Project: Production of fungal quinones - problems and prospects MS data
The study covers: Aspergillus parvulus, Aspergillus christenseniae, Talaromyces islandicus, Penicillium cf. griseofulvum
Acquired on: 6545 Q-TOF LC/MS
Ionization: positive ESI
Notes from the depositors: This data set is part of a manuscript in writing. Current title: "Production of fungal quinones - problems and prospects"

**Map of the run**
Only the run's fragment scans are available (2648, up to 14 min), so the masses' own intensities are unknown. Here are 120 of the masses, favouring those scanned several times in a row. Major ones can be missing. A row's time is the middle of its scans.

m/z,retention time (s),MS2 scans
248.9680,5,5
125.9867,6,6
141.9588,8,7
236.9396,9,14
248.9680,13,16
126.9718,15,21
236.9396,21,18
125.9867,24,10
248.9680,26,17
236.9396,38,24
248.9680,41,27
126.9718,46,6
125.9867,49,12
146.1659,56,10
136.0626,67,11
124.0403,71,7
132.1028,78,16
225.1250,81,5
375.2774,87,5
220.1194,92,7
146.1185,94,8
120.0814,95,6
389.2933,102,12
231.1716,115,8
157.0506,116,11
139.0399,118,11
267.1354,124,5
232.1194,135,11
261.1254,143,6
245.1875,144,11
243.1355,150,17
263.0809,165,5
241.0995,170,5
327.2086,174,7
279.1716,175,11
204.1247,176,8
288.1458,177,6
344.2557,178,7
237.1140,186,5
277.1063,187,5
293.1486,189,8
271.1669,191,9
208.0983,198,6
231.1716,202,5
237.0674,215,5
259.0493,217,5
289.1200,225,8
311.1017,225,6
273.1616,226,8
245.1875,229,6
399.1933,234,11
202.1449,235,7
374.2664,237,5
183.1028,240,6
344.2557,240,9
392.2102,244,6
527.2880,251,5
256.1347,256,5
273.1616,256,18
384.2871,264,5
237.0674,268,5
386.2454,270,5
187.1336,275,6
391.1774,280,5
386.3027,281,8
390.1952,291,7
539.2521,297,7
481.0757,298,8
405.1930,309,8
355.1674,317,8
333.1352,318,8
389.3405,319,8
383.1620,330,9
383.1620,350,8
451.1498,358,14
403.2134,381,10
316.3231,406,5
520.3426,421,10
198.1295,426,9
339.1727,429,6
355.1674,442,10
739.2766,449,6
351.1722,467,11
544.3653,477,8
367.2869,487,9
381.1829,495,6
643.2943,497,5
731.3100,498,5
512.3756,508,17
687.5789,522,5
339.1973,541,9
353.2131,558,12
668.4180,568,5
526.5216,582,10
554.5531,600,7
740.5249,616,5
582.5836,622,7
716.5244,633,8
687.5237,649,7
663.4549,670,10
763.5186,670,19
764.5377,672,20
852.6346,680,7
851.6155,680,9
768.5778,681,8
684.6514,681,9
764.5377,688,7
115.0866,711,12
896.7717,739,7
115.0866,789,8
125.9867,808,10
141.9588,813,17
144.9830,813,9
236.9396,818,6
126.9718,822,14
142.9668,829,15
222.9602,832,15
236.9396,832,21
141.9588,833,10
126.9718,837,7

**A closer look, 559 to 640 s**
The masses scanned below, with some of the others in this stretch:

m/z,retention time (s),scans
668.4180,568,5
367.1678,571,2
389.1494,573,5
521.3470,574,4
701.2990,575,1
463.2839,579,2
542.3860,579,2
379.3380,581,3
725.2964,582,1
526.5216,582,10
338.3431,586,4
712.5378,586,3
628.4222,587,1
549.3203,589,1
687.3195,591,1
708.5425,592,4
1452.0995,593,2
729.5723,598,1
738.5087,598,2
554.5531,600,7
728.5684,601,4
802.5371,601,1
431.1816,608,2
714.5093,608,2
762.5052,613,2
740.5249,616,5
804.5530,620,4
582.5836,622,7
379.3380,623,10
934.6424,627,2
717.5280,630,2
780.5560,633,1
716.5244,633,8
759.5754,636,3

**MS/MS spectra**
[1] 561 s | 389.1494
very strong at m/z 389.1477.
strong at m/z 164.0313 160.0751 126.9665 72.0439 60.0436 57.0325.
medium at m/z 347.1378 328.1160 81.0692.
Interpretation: Tentative composition C21H22N2NaO4+. This ion alone may not settle the call. Confidence 0.77.
Annotated peaks:
389.1477 = C21H22N2NaO4+ precursor
328.1160 = C19H17N2NaO2+•
164.0313 = C6H7NNaO3+
160.0751 = C10H10NO+
81.0692 = C6H9+
72.0439 = C3H6NO+
60.0436 = C2H6NO+
57.0325 = C3H5O+

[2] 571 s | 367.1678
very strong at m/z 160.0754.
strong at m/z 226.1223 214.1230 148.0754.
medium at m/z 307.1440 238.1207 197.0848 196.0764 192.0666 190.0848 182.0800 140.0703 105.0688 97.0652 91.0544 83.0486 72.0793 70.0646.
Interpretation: Tentative composition C21H23N2O4+. Confidence 0.56.
Annotated peaks:
307.1440 = C19H19N2O2+ (C2H4O2 lost)
238.1207 = C16H16NO+ (C5H7NO3 lost)
226.1223 = C15H16NO+ (C6H7NO3 lost)
214.1230 = C14H16NO+ (C7H7NO3 lost)
196.0764 = C13H10NO+ (C8H13NO3 lost)
192.0666 = C13H8N2+•
190.0848 = C11H12NO2+ (C10H11NO2 lost)
182.0800 = C9H12NO3+ (C12H11NO lost)
160.0754 = C10H10NO+
148.0754 = C9H10NO+
140.0703 = C7H10NO2+
105.0688 = C8H9+
97.0652 = C6H9O+
91.0544 = C7H7+
83.0486 = C5H7O+
70.0646 = C4H8N+

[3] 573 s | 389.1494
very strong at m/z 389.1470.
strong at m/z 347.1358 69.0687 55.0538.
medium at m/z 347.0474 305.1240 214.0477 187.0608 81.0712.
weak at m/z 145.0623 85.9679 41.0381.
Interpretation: Likely formula C21H22N2O4 ([M+Na]+, ion C21H22N2NaO4+). This ion alone may not settle the call. Confidence 0.73.
Annotated peaks:
389.1470 = C21H22N2NaO4+ precursor
347.1358 = C19H20N2NaO3+ (C2H2O lost)
305.1240 = C17H18N2NaO2+ (C4H4O2 lost)
214.0477 = C10H9NNaO3+ (C11H13NO lost)
187.0608 = C9H10NNaO2+•
145.0623 = C8H10NaO+
69.0687 = C5H9+
55.0538 = C4H7+
41.0381 = C3H5+

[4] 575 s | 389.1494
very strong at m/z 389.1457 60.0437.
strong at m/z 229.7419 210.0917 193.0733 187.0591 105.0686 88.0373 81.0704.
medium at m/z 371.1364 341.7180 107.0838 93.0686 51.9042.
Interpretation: Tentative composition C21H22N2NaO4+. A better scan would help confirm this. Confidence 0.68.
Annotated peaks:
389.1457 = C21H22N2NaO4+ precursor
371.1364 = C21H20N2NaO3+ (H2O lost)
210.0917 = C14H12NO+ (C7H10NNaO3 lost)
193.0733 = C11H10N2Na+ (C10H12O4 lost)
187.0591 = C9H10NNaO2+•
105.0686 = C8H9+
93.0686 = C7H9+
81.0704 = C6H9+
60.0437 = C2H6NO+

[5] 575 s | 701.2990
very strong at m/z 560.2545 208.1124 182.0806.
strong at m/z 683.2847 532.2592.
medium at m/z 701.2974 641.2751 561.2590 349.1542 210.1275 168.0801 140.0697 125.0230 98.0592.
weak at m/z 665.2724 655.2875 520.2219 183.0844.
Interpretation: Losses from the precursor: H2O to 683.2847. Tentative formulas, best first: C32H49N2O13S+, score 0.24. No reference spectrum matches.

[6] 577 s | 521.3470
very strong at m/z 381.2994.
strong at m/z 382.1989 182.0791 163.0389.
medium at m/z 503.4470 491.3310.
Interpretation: Tentative formulas, best first: C30H49O7+, score 0.11; C28H50NaO7+, score 0.11; C25H49N2O9+, score 0.10. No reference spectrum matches.

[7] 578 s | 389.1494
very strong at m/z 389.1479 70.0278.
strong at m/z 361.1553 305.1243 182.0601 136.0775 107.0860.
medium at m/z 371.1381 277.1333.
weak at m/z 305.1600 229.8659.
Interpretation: Tentative composition C21H22N2NaO4+. This ion alone may not settle the call. Confidence 0.69.
Annotated peaks:
389.1479 = C21H22N2NaO4+ precursor
371.1381 = C21H20N2NaO3+ (H2O lost)
305.1600 = C18H22N2NaO+ (C3O3 lost)
305.1243 = C17H18N2NaO2+ (C4H4O2 lost)
277.1333 = C18H17N2O+ (C3H5NaO3 lost)
182.0601 = C12H8NO+
107.0860 = C8H11+
70.0278 = C3H4NO+

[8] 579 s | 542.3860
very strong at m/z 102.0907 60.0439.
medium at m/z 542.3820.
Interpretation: Fragments with one fitting formula: 60.0439 C2H6NO+. Tentative formulas, best first: C33H52NO5+, score 0.40; C26H57NO8P+, score 0.11. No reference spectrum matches.

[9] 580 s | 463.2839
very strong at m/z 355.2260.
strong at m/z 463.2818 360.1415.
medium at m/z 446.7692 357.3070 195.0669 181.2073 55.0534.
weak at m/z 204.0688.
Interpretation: Tentatively Jiangxienone, CC(C)C(C)C=CC(C)C1CCC2C(=CC(=O)OC3(C)CCC=CC3=O)C(=O)CCC21C (C28H40O4, [M+Na]+). Confidence 0.60.
Annotated peaks:
463.2818 = C28H40NaO4+ precursor
355.2260 = C23H31O3+ (C5H9NaO lost)
55.0534 = C4H7+
Chance of each structure for C28H40O4 [M+Na]+:
Jiangxienone, CC(C)C(C)C=CC(C)C1CCC2C(=CC(=O)OC3(C)CCC=CC3=O)C(=O)CCC21C (0.60)
other (0.40)

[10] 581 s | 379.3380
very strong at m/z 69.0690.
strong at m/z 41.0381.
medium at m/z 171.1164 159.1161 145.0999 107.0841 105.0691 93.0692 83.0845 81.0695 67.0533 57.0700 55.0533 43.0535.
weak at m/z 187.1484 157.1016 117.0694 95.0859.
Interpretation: Composition C28H43+; not identified further. Confidence 0.98. Class: Steroids and steroid derivatives. A better scan would help confirm this.
Annotated peaks:
187.1484 = C14H19+ (C14H24 lost)
171.1164 = C13H15+
159.1161 = C12H15+
157.1016 = C12H13+
145.0999 = C11H13+
117.0694 = C9H9+
107.0841 = C8H11+
105.0691 = C8H9+
95.0859 = C7H11+
93.0692 = C7H9+
83.0845 = C6H11+
81.0695 = C6H9+
69.0690 = C5H9+
67.0533 = C5H7+
57.0700 = C4H9+
55.0533 = C4H7+
43.0535 = C3H7+
41.0381 = C3H5+
Chance of each structure:
Ergosterol, CC(C)C(C)C=CC(C)C1CCC2C3=CC=C4CC(O)CCC4(C)C3CCC21C as [M+H-H2O]+ (0.23)
CC(C)C(C)C=CC(C)C1CCC2C3C(O)C=C4CC(O)CCC4(C)C3CCC12C as [M+H-2H2O]+ (0.07)
CC1=C(C=CC2=CCCC3(C)C2CCC3C(C)C=CC(C)C(C)C)CC(O)CC1 as [M+H-H2O]+ (0.04)
ergosta-7,22-diene-3beta,6beta-diol, CC(C)C(C)C=CC(C)C1CCC2C3=CC(O)C4CC(O)CCC4(C)C3CCC21C as [M+H-2H2O]+ (0.03)
other (0.63)

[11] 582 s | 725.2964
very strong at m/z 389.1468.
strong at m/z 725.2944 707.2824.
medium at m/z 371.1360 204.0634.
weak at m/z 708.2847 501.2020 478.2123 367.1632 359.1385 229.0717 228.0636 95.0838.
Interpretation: Losses from the precursor: H2O to 707.2824. Tentative formulas, best first: C37H45N2O13+, score 0.25. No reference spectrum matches.

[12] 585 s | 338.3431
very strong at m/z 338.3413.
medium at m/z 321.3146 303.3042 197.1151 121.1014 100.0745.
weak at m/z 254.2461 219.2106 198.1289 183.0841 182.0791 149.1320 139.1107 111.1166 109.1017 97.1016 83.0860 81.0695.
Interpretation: Tentatively the lipid FA 22:1 amide (C22H43NO, [M+H]+). Confidence 0.52.
Annotated peaks:
338.3413 = C22H44NO+ precursor
321.3146 = C22H41O+ (NH3 lost)
303.3042 = C22H39+ (H2O + NH3 lost)
254.2461 = C16H32NO+ (C6H12 lost)
149.1320 = C11H17+
139.1107 = C9H15O+ (C13H29N lost)
121.1014 = C9H13+
111.1166 = C8H15+
109.1017 = C8H13+
100.0745 = C5H10NO+
97.1016 = C7H13+
83.0860 = C6H11+
81.0695 = C6H9+

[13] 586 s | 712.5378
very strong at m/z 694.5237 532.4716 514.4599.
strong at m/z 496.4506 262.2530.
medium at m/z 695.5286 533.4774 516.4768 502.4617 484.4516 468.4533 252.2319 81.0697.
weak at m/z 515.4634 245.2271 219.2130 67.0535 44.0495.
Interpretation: [M+H]+ of HexCer 34:3;O3, C40H73NO9. Confidence 0.96.
Annotated peaks:
694.5237 = C40H72NO8+ (H2O lost)
532.4716 = C34H62NO3+ (C6H12O6 lost)
516.4768 = C34H62NO2+ (C6H12O7 lost)
514.4599 = C34H60NO2+ (C6H14O7 lost)
502.4617 = C33H60NO2+
484.4516 = C33H58NO+
468.4533 = C33H58N+
262.2530 = C18H32N+
252.2319 = C16H30NO+
245.2271 = C18H29+
81.0697 = C6H9+

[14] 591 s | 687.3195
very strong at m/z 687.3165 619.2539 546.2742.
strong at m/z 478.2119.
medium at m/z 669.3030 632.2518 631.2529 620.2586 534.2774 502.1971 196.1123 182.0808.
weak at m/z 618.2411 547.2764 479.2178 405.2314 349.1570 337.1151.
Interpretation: Losses from the precursor: C4H8 to 631.2529, C5H8 to 619.2539. No formula scored well. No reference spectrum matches.

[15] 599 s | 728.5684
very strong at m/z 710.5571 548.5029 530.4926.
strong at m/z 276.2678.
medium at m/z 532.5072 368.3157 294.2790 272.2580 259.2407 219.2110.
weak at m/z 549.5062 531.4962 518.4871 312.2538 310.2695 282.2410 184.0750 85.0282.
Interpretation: Likely formula C41H77NO9 ([M+H]+, ion C41H78NO9+). Confidence 0.94. Class: Sphingolipids.
Annotated peaks:
710.5571 = C41H76NO8+ (H2O lost)
548.5029 = C35H66NO3+ (C6H12O6 lost)
532.5072 = C35H66NO2+ (C6H12O7 lost)
530.4926 = C35H64NO2+ (C6H14O7 lost)
368.3157 = C22H42NO3+
294.2790 = C19H36NO+
276.2678 = C19H34N+
272.2580 = C16H34NO2+
259.2407 = C19H31+
219.2110 = C16H27+

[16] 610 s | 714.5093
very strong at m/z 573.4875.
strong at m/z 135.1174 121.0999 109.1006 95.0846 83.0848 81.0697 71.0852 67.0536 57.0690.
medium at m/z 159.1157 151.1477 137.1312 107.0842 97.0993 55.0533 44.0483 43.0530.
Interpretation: phosphatidylethanolamine; PE 34:3; C39H72NO8P; [M+H]+.
Annotated peaks:
573.4875 = C37H65O4+ (C2H8NO4P lost)
159.1157 = C12H15+
151.1477 = C11H19+
137.1312 = C10H17+
135.1174 = C10H15+
121.0999 = C9H13+
109.1006 = C8H13+
107.0842 = C8H11+
95.0846 = C7H11+
83.0848 = C6H11+
81.0697 = C6H9+
71.0852 = C5H11+
67.0536 = C5H7+
57.0690 = C4H9+
55.0533 = C4H7+
44.0483 = C2H6N+
43.0530 = C3H7+

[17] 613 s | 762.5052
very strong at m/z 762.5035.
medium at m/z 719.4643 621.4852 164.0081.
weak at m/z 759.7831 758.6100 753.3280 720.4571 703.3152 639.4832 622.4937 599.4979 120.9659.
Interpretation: Likely formula C41H74NO8P ([M+Na]+, ion C41H74NNaO8P+). Confidence 0.92. Class: Glycerophospholipids.
Annotated peaks:
762.5035 = C41H74NNaO8P+ precursor
720.4571 = C38H68NNaO8P+ (C3H6 lost)
719.4643 = C39H69NaO8P+ (C2H5N lost)
164.0081 = C2H8NNaO4P+

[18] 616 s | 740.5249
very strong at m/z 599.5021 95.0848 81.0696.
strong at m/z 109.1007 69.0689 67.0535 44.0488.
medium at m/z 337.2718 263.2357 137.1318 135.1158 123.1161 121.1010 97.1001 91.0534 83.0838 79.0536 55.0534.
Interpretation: Elutes with scan 17, and together they fit one molecule, C41H74NO8P, as [M+Na]+ there and [M+H]+ here. phosphatidylethanolamine; PE 36:4; C41H74NO8P; [M+H]+.
Annotated peaks:
599.5021 = C39H67O4+ (C2H8NO4P lost)
337.2718 = C21H37O3+
263.2357 = C18H31O+
137.1318 = C10H17+
135.1158 = C10H15+
123.1161 = C9H15+
121.1010 = C9H13+
109.1007 = C8H13+
97.1001 = C7H13+
95.0848 = C7H11+
91.0534 = C7H7+
81.0696 = C6H9+
79.0536 = C6H7+
69.0689 = C5H9+
67.0535 = C5H7+
55.0534 = C4H7+
44.0488 = C2H6N+

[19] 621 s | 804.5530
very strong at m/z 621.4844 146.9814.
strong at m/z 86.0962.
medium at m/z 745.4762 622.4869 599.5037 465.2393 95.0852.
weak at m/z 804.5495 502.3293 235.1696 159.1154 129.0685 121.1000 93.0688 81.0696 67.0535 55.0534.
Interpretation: Likely formula C44H80NO8P ([M+Na]+, ion C44H80NNaO8P+). Confidence 0.94. Class: Glycerophospholipids.
Annotated peaks:
804.5495 = C44H80NNaO8P+ precursor
745.4762 = C41H71NaO8P+ (C3H9N lost)
599.5037 = C39H67O4+
146.9814 = C2H5NaO4P+
95.0852 = C7H11+
86.0962 = C5H12N+
67.0535 = C5H7+

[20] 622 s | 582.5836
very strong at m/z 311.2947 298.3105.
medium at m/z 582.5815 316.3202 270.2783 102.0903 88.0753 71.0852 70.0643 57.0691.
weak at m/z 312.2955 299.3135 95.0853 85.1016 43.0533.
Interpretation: Composition C37H76NO3+; not identified further. Confidence 0.98.
Annotated peaks:
582.5815 = C37H76NO3+ precursor
316.3202 = C19H42NO2+
311.2947 = C20H39O2+
298.3105 = C19H40NO+
270.2783 = C17H36NO+
71.0852 = C5H11+
57.0691 = C4H9+

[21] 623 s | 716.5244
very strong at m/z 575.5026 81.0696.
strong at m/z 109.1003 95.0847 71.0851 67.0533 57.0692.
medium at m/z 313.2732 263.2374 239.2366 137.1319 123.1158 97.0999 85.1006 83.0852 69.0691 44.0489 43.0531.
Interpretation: [M+H]+ of PE 34:2, C39H74NO8P (rule-based lipid annotation).
Annotated peaks:
575.5026 = C37H67O4+ (C2H8NO4P lost)
313.2732 = C19H37O3+
263.2374 = C18H31O+
239.2366 = C16H31O+
137.1319 = C10H17+
123.1158 = C9H15+
109.1003 = C8H13+
97.0999 = C7H13+
95.0847 = C7H11+
85.1006 = C6H13+
83.0852 = C6H11+
81.0696 = C6H9+
71.0851 = C5H11+
69.0691 = C5H9+
67.0533 = C5H7+
57.0692 = C4H9+
44.0489 = C2H6N+
43.0531 = C3H7+

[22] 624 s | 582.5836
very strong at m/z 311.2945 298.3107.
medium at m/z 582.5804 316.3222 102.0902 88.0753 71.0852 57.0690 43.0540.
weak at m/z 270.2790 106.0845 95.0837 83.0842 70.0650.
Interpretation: Composition C37H76NO3+; not identified further. Confidence 0.98.
Annotated peaks:
582.5804 = C37H76NO3+ precursor
316.3222 = C19H42NO2+
311.2945 = C20H39O2+
298.3107 = C19H40NO+
270.2790 = C17H36NO+
71.0852 = C5H11+
57.0690 = C4H9+
43.0540 = C3H7+

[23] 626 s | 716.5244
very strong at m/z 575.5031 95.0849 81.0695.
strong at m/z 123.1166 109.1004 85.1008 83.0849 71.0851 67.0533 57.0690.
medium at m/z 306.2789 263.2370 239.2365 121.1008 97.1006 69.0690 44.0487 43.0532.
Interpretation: Fragments are those of a phosphatidylethanolamine. Mass fits PE 34:2, C39H74NO8P, as [M+H]+.
Annotated peaks:
575.5031 = C37H67O4+ (C2H8NO4P lost)
306.2789 = C20H36NO+
263.2370 = C18H31O+
239.2365 = C16H31O+
123.1166 = C9H15+
121.1008 = C9H13+
109.1004 = C8H13+
97.1006 = C7H13+
95.0849 = C7H11+
85.1008 = C6H13+
83.0849 = C6H11+
81.0695 = C6H9+
71.0851 = C5H11+
69.0690 = C5H9+
67.0533 = C5H7+
57.0690 = C4H9+
44.0487 = C2H6N+
43.0532 = C3H7+

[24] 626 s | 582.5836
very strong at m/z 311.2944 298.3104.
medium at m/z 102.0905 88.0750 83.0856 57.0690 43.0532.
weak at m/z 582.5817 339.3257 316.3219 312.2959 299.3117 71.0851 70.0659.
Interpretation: Composition C37H76NO3+; not identified further. Confidence 0.98.
Annotated peaks:
582.5817 = C37H76NO3+ precursor
311.2944 = C20H39O2+
298.3104 = C19H40NO+
83.0856 = C6H11+
57.0690 = C4H9+
43.0532 = C3H7+

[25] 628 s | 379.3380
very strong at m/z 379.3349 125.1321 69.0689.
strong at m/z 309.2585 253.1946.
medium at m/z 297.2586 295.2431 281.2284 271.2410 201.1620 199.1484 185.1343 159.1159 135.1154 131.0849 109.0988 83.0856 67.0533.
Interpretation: Composition C28H43+; not identified further. Confidence 0.98.
Annotated peaks:
379.3349 = C28H43+ precursor
309.2585 = C23H33+ (C5H10 lost)
297.2586 = C22H33+ (C6H10 lost)
295.2431 = C22H31+ (C6H12 lost)
271.2410 = C20H31+ (C8H12 lost)
253.1946 = C19H25+ (C9H18 lost)
201.1620 = C15H21+ (C13H22 lost)
199.1484 = C15H19+ (C13H24 lost)
159.1159 = C12H15+
135.1154 = C10H15+
131.0849 = C10H11+
125.1321 = C9H17+
83.0856 = C6H11+
69.0689 = C5H9+
67.0533 = C5H7+

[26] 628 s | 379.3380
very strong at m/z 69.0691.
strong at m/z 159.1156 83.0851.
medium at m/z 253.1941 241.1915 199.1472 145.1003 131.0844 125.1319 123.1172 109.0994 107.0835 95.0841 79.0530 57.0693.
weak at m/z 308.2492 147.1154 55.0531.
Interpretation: Composition C28H43+; not identified further. Confidence 1.00. Class: Steroids and steroid derivatives.
Annotated peaks:
253.1941 = C19H25+ (C9H18 lost)
199.1472 = C15H19+ (C13H24 lost)
159.1156 = C12H15+
147.1154 = C11H15+
145.1003 = C11H13+
131.0844 = C10H11+
125.1319 = C9H17+
123.1172 = C9H15+
95.0841 = C7H11+
83.0851 = C6H11+
79.0530 = C6H7+
69.0691 = C5H9+
57.0693 = C4H9+
55.0531 = C4H7+
Chance of each structure:
Ergosterol, CC(C)C(C)C=CC(C)C1CCC2C3=CC=C4CC(O)CCC4(C)C3CCC21C as [M+H-H2O]+ (0.26)
CC(C)C(C)C=CC(C)C1CCC2C3C(O)C=C4CC(O)CCC4(C)C3CCC12C as [M+H-2H2O]+ (0.08)
CC1=C(C=CC2=CCCC3(C)C2CCC3C(C)C=CC(C)C(C)C)CC(O)CC1 as [M+H-H2O]+ (0.04)
ergosta-7,22-diene-3beta,6beta-diol, CC(C)C(C)C=CC(C)C1CCC2C3=CC(O)C4CC(O)CCC4(C)C3CCC21C as [M+H-2H2O]+ (0.03)
other (0.59)

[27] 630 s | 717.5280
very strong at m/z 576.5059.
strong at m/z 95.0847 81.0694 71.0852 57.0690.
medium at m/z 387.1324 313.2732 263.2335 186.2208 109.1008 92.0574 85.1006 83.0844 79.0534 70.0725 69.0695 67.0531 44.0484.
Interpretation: Probably PE 34:2, C39H74NO8P, as [M+H]+. What was isolated is the M+1 isotope of that ion. Confidence 0.74.

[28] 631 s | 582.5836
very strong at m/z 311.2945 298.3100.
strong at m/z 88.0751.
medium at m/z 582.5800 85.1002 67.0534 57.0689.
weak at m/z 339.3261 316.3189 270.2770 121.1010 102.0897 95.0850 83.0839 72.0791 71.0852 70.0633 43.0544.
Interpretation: Composition C37H76NO3+; not identified further. Confidence 0.98.
Annotated peaks:
582.5800 = C37H76NO3+ precursor
311.2945 = C20H39O2+
298.3100 = C19H40NO+
85.1002 = C6H13+
67.0534 = C5H7+
57.0689 = C4H9+
43.0544 = C3H7+

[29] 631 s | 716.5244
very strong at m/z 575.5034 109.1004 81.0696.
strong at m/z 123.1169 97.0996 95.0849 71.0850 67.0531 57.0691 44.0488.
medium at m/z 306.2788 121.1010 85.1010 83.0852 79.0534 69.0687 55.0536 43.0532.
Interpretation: Lipid: PE 34:2 (C39H74NO8P, [M+H]+).
Annotated peaks:
575.5034 = C37H67O4+ (C2H8NO4P lost)
306.2788 = C20H36NO+
123.1169 = C9H15+
121.1010 = C9H13+
109.1004 = C8H13+
95.0849 = C7H11+
85.1010 = C6H13+
83.0852 = C6H11+
81.0696 = C6H9+
79.0534 = C6H7+
71.0850 = C5H11+
69.0687 = C5H9+
67.0531 = C5H7+
57.0691 = C4H9+
55.0536 = C4H7+
44.0488 = C2H6N+
43.0532 = C3H7+

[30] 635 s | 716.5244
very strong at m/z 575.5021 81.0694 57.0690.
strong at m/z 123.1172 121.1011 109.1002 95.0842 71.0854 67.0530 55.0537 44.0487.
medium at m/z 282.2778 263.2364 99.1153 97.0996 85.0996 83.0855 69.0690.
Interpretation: [M+H]+ of PE 34:2, C39H74NO8P (rule-based lipid annotation).
Annotated peaks:
575.5021 = C37H67O4+ (C2H8NO4P lost)
282.2778 = C18H36NO+
263.2364 = C18H31O+
123.1172 = C9H15+
121.1011 = C9H13+
109.1002 = C8H13+
95.0842 = C7H11+
83.0855 = C6H11+
81.0694 = C6H9+
71.0854 = C5H11+
69.0690 = C5H9+
67.0530 = C5H7+
57.0690 = C4H9+
55.0537 = C4H7+
44.0487 = C2H6N+

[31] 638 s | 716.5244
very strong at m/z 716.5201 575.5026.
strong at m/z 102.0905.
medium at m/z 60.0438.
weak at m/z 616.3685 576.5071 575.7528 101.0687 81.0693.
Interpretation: [M+H]+ of PE 34:2, C39H74NO8P (rule-based lipid annotation).
Annotated peaks:
716.5201 = C39H75NO8P+ precursor
575.5026 = C37H67O4+ (C2H8NO4P lost)
102.0905 = C5H12NO+
81.0693 = C6H9+
60.0438 = C2H6NO+

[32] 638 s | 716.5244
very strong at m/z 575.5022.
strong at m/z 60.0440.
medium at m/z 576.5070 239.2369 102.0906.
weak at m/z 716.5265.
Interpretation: [M+H]+ of PE 34:2, C39H74NO8P (rule-based lipid annotation).
Annotated peaks:
716.5265 = C39H75NO8P+ precursor
575.5022 = C37H67O4+ (C2H8NO4P lost)
239.2369 = C16H31O+
102.0906 = C5H12NO+
60.0440 = C2H6NO+

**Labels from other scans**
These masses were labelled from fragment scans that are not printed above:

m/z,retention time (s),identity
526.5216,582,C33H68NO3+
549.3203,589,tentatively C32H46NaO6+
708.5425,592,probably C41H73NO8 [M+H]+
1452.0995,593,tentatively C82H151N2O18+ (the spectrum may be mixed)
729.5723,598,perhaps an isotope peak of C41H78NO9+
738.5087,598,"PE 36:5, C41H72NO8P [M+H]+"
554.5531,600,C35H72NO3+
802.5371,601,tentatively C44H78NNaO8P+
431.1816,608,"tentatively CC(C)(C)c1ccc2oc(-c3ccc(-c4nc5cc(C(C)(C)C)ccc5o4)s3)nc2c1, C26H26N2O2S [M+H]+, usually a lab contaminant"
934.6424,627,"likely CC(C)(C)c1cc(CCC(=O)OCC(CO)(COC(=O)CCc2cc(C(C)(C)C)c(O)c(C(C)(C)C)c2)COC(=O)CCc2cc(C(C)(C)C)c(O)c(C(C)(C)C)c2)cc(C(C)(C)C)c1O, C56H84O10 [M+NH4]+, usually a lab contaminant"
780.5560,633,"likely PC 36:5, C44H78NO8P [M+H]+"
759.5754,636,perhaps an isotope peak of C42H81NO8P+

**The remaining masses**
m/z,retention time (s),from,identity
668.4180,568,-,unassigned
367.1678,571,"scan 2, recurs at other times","tentatively C21H23N2O4+ (perhaps background, or a peak's tail)"
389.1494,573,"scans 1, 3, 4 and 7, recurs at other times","probably C21H22N2O4 [M+Na]+ (perhaps background, or a peak's tail)"
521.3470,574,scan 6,unassigned
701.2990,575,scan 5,unassigned
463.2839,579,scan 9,"tentatively Jiangxienone, C28H40O4 [M+Na]+"
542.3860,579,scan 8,unassigned
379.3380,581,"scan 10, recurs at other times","probably C28H43+ (perhaps background, or a peak's tail)"
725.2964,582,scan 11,unassigned
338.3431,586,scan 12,"tentatively FA 22:1 amide, C22H43NO [M+H]+, usually a lab contaminant"
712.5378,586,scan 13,"HexCer 34:3;O3, C40H73NO9 [M+H]+"
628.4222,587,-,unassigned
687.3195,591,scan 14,unassigned
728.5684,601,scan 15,probably C41H77NO9 [M+H]+
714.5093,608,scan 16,"PE 34:3, C39H72NO8P [M+H]+"
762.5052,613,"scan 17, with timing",probably [M+Na]+ of the molecule that gives 740.5249 (PE 36:4)
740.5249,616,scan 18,"PE 36:4, C41H74NO8P [M+H]+"
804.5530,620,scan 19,probably C44H80NO8P [M+Na]+
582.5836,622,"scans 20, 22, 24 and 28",C37H76NO3+
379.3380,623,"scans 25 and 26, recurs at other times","C28H43+ (perhaps background, or a peak's tail)"
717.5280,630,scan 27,perhaps an isotope peak of C39H75NO8P+
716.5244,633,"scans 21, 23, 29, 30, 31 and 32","PE 34:2, C39H74NO8P [M+H]+"

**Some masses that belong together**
- At 616 s, 2 masses probably come from one molecule, PE 36:4 (C41H74NO8P): 740.5249 [M+H]+ and 762.5052 [M+Na]+.